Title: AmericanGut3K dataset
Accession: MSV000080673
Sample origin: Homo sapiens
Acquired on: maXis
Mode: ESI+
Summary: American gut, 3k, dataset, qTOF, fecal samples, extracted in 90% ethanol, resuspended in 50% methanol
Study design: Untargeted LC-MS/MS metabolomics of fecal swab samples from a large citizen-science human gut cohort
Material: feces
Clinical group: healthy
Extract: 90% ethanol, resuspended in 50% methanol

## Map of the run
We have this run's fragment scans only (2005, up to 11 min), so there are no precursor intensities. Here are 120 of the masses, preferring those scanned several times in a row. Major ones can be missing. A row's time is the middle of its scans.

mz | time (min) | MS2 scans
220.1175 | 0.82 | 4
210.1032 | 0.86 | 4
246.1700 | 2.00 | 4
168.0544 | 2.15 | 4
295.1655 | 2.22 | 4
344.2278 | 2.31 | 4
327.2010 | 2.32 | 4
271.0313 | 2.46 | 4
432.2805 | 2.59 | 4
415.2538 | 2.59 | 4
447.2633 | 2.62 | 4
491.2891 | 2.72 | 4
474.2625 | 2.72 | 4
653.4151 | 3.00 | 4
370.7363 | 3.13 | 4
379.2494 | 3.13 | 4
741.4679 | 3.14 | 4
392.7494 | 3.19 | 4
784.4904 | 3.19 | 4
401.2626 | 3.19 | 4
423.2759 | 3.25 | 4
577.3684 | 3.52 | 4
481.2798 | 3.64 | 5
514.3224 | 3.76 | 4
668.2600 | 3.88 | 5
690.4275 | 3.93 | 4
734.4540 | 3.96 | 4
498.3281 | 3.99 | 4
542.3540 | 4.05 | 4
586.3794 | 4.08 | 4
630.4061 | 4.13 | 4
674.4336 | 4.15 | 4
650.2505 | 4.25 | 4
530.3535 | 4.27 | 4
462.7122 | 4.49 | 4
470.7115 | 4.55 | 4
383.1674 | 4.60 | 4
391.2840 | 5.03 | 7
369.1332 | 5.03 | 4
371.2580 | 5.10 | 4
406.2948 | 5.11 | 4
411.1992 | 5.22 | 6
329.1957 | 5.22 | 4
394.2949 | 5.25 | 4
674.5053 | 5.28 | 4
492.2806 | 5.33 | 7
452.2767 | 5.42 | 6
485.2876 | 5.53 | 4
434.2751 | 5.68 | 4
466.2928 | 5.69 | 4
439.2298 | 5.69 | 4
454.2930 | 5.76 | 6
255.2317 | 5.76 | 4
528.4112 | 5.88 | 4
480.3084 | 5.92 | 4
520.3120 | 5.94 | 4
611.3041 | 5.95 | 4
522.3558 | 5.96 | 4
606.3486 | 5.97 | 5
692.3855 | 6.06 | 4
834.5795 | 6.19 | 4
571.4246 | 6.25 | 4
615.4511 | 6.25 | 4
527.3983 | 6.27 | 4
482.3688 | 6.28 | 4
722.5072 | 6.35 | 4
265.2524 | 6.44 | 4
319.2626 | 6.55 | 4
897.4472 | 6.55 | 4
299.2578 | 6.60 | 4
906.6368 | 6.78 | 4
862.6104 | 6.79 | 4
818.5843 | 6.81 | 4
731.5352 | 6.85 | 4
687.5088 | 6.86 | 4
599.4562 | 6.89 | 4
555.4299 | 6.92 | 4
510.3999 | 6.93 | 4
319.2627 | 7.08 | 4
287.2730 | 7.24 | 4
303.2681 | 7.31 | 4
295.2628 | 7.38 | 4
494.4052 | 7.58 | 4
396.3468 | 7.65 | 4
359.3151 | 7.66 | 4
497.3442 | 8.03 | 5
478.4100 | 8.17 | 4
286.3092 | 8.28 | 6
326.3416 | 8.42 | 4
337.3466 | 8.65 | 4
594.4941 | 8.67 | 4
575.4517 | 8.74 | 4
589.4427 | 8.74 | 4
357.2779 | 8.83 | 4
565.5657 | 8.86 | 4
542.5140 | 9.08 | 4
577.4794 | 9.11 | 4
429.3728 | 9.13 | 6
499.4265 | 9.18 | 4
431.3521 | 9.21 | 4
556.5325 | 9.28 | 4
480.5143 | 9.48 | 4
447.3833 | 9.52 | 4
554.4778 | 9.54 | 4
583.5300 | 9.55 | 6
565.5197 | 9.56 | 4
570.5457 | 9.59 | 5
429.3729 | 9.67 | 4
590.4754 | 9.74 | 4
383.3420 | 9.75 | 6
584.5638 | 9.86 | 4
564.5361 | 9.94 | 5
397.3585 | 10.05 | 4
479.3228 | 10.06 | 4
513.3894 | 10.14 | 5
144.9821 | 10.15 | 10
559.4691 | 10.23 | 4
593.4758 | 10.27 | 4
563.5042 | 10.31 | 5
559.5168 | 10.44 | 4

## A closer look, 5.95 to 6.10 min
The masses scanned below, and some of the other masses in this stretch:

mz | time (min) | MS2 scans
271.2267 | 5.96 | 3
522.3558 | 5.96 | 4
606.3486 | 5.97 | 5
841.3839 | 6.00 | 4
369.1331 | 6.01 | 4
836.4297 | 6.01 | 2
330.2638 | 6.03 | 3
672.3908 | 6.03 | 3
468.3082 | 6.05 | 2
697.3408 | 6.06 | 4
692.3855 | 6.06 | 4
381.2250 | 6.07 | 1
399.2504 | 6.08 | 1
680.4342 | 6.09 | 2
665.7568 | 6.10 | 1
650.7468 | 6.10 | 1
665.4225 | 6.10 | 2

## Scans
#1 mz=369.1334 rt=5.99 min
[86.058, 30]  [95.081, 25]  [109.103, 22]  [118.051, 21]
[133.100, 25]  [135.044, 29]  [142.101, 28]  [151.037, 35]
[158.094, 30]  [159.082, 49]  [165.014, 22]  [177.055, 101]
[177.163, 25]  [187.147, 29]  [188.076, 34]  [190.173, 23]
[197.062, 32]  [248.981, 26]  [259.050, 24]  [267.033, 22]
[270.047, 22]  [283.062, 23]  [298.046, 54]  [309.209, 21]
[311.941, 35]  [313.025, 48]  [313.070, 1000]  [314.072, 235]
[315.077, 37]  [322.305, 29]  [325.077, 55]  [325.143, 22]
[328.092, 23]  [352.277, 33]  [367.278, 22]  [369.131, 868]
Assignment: Likely formula C21H20O6 ([M+H]+, ion C21H21O6+).
Annotated peaks:
177.055: C10H9O3+
313.070: C17H13O6+ loss of C4H8
369.131: C21H21O6+ (precursor)

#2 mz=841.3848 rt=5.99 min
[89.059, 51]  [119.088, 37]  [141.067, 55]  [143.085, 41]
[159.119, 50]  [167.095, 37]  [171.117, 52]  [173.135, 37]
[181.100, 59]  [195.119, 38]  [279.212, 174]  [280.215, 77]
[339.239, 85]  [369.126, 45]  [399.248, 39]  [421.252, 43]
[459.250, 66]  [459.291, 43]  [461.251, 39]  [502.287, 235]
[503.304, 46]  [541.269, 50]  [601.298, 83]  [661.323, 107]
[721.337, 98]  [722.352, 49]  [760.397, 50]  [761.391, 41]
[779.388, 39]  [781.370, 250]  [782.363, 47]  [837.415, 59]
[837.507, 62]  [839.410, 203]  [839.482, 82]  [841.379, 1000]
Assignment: Ion formula probably C41H54N8NaO10+. This scan alone may not settle the call.
Annotated peaks:
143.085: C11H11+
167.095: C9H13NO2+•
171.117: C13H15+
181.100: C14H13+
721.337: C34H48N7NaO9+•
841.379: C41H54N8NaO10+ (precursor)

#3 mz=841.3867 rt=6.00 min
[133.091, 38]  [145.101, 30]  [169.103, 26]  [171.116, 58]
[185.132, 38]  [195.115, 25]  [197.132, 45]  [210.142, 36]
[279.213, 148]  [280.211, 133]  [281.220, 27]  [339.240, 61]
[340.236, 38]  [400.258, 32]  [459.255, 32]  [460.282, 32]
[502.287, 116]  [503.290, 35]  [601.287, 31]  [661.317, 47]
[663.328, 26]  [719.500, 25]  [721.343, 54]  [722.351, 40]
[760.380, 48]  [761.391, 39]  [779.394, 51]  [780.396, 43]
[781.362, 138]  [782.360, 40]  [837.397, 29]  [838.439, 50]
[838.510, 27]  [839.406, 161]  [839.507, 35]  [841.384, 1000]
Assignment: Ion formula probably C41H54N8NaO10+. This scan alone may not settle the call.
Annotated peaks:
145.101: C11H13+
171.116: C13H15+
185.132: C14H17+
197.132: C15H17+
279.213: C10H27N6O3+
280.211: C13H30NO5+
340.236: C19H31N3NaO+
781.362: C39H50N8NaO8+ loss of C2H4O2
782.360: C40H51N6NaO9+•
841.384: C41H54N8NaO10+ (precursor)

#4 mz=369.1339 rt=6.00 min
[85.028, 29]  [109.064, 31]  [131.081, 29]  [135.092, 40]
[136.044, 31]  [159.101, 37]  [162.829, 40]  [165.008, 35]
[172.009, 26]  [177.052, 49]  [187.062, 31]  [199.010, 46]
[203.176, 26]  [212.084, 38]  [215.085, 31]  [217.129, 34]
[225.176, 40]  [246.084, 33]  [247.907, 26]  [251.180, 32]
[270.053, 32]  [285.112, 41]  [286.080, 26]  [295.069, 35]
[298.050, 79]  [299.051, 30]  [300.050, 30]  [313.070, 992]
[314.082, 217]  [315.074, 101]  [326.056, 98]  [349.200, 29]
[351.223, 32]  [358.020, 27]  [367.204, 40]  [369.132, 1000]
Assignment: Ion formula probably C21H21O6+.
Annotated peaks:
285.112: C17H17O4+ loss of C4H4O2
313.070: C17H13O6+ loss of C4H8
369.132: C21H21O6+ (precursor)

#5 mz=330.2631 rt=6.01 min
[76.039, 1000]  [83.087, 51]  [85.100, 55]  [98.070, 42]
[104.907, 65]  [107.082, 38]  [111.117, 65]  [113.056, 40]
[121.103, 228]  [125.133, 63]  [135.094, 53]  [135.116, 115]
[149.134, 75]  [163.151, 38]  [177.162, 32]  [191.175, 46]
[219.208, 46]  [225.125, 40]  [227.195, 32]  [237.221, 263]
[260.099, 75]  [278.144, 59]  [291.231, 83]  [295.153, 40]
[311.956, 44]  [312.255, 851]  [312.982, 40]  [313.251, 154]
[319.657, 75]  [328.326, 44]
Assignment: Likely formula C18H35NO4 ([M+H]+, ion C18H36NO4+). This scan alone may not settle the call.
Annotated peaks:
76.039: C2H6NO2+
85.100: C6H13+
111.117: C8H15+
125.133: C9H17+
135.116: C10H15+
237.221: C16H29O+ loss of C2H7NO3
Chance of each structure for C18H35NO4 [M+H]+:
3-hydroxyhexadecanoyl glycine, CCCCCCCCCCCCCC(O)CC(=O)NCC(=O)O: 0.17
other: 0.83

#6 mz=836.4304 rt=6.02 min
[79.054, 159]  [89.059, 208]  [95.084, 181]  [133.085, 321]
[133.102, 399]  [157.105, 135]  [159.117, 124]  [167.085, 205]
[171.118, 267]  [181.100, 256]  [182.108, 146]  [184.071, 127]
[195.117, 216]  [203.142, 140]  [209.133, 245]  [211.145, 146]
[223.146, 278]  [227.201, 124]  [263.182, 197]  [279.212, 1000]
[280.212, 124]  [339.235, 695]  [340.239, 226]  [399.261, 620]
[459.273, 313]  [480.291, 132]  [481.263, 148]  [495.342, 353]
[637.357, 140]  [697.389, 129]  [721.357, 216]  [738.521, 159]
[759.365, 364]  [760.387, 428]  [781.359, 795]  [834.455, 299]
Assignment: Ion formula probably C39H66NO18+. Another ion of the same compound would help confirm this.

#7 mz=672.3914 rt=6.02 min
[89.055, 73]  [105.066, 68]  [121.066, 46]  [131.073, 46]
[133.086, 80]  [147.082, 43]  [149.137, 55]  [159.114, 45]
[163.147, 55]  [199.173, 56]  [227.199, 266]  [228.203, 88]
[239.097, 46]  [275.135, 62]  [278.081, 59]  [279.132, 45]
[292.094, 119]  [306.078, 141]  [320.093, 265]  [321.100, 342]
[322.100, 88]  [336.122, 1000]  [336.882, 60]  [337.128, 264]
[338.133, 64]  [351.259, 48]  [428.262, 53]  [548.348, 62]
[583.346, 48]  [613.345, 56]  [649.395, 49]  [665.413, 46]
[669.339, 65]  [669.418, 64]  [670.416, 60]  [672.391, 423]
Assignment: Small ions: 163.147 C12H19+, 133.086 C6H13O3+.

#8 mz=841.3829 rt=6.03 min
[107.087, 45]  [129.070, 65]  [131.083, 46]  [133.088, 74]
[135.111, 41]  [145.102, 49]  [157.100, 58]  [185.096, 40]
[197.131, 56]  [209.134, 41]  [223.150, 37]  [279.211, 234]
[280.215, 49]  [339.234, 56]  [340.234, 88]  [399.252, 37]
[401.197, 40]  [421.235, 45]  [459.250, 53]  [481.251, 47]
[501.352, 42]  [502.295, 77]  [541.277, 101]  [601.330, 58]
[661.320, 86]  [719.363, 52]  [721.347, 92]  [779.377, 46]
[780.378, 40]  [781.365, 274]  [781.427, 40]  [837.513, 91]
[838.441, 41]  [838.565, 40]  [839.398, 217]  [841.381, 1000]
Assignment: Ion formula probably C41H54N8NaO10+. This scan alone may not settle the call.
Annotated peaks:
129.070: C10H9+
185.096: C13H13O+
223.150: C6H19N6O3+
279.211: C21H27+
339.234: C12H31N6O5+
841.381: C41H54N8NaO10+ (precursor)

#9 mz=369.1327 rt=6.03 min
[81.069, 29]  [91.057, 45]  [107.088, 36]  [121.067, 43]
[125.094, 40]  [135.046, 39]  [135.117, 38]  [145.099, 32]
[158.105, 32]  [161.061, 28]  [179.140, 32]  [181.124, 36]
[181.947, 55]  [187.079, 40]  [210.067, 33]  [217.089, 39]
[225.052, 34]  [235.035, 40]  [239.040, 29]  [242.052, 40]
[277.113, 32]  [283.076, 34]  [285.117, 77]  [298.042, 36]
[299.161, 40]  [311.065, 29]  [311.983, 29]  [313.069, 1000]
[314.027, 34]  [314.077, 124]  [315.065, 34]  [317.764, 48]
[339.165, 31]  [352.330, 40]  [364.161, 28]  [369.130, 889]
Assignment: Likely formula C21H20O6 ([M+H]+, ion C21H21O6+).
Annotated peaks:
313.069: C17H13O6+ loss of C4H8
314.077: C17H14O6+•
369.130: C21H21O6+ (precursor)

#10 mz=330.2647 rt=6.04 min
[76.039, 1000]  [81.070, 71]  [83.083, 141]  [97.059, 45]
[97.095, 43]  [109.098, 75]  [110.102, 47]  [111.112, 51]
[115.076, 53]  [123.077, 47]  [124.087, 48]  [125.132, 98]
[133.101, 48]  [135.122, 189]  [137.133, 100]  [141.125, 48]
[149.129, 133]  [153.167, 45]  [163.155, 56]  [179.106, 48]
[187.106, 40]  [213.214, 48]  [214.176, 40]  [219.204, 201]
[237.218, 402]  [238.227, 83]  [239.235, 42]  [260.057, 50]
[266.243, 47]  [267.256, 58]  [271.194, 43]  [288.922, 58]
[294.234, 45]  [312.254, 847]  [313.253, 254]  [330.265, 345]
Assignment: Ion formula C18H36NO4+; adduct and structure open. This scan alone may not settle the call.

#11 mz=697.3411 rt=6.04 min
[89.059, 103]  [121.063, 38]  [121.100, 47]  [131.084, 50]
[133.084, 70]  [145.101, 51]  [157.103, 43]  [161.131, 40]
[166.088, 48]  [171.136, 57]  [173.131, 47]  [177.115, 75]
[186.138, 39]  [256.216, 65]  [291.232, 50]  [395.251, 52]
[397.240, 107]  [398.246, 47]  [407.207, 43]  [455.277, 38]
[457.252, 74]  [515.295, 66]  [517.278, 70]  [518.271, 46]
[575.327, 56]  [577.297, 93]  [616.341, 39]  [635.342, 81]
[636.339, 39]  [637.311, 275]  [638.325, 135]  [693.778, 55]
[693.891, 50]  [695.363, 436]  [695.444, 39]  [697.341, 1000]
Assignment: Ion formula probably C33H54NaO14+. This scan alone may not settle the call.

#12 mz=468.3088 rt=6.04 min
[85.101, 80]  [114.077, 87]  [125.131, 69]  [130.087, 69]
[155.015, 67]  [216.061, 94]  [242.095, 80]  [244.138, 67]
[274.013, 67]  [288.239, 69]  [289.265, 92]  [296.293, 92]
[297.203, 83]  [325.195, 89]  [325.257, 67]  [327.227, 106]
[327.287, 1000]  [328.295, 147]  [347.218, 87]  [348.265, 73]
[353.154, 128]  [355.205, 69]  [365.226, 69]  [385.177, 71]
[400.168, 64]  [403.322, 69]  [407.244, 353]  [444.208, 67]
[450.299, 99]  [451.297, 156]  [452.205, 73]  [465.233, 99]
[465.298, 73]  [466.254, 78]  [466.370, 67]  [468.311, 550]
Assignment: lysophosphatidylethanolamine; LPE 17:0; C22H46NO7P; [M+H]+.
Annotated peaks:
85.101: C6H13+
348.265: C18H39NO3P+
468.311: C22H47NO7P+ (precursor)

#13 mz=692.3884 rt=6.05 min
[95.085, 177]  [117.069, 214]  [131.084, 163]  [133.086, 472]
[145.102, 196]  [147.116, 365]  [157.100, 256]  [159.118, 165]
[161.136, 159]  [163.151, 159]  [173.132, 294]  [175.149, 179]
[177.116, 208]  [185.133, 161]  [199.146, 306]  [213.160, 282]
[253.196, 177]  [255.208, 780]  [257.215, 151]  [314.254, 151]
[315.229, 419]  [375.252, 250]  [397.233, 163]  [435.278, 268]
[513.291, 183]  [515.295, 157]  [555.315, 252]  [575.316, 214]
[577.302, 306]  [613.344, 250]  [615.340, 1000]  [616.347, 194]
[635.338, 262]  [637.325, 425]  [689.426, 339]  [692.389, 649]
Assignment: Small ions: 173.132 C13H17+, 157.100 C12H13+, 133.086 C6H13O3+, 95.085 C7H11+. Often a marker: 133.086 (polyethylene glycol unit); isomers are possible.

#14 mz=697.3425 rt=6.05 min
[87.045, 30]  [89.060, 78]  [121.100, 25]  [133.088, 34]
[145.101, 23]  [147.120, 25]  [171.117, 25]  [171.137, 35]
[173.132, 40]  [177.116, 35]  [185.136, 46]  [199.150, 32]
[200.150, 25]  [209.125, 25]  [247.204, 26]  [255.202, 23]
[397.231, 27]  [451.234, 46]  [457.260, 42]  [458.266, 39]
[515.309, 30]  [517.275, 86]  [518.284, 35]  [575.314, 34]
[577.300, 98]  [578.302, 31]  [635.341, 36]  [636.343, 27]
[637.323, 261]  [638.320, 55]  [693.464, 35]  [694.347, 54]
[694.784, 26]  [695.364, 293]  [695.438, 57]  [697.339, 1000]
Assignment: Ion formula probably C33H54NaO14+. This scan alone may not settle the call.

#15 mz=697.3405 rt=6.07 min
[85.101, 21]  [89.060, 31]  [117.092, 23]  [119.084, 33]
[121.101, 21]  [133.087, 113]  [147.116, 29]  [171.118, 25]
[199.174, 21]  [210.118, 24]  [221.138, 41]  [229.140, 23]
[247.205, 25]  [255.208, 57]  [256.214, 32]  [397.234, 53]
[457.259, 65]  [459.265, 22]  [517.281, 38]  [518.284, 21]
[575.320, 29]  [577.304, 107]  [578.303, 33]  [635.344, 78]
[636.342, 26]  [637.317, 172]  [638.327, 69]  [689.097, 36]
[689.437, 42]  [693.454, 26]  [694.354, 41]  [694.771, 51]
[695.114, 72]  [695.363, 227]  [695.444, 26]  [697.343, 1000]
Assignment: Ion formula probably C33H54NaO14+. This scan alone may not settle the call.

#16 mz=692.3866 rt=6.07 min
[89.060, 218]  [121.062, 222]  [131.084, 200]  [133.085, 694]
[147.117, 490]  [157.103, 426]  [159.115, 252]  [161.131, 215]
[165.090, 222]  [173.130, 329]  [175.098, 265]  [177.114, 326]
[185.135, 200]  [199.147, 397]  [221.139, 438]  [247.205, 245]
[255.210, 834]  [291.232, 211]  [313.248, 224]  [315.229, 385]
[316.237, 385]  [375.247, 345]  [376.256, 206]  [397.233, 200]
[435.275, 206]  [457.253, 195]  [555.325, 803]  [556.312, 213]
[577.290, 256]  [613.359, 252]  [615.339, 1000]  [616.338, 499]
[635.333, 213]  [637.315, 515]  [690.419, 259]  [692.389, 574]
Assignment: Small ions: 147.117 C11H15+, 89.060 C4H9O2+. Often a marker: 89.060 (polyethylene glycol unit); isomers are possible.

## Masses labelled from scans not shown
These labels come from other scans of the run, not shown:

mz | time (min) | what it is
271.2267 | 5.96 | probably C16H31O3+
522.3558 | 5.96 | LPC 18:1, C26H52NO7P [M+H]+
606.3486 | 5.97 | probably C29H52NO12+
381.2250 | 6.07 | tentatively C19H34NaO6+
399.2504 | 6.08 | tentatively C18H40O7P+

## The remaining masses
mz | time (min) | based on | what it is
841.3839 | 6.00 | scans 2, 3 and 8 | tentatively C41H54N8NaO10+
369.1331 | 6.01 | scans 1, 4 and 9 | probably C21H20O6 [M+H]+
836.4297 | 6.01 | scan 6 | tentatively C39H66NO18+
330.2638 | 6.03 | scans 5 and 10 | probably C18H35NO4 [M+H]+
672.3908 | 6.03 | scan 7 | no label
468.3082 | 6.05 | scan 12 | LPE 17:0, C22H46NO7P [M+H]+
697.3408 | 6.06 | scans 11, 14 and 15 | tentatively C33H54NaO14+
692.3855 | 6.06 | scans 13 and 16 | no label
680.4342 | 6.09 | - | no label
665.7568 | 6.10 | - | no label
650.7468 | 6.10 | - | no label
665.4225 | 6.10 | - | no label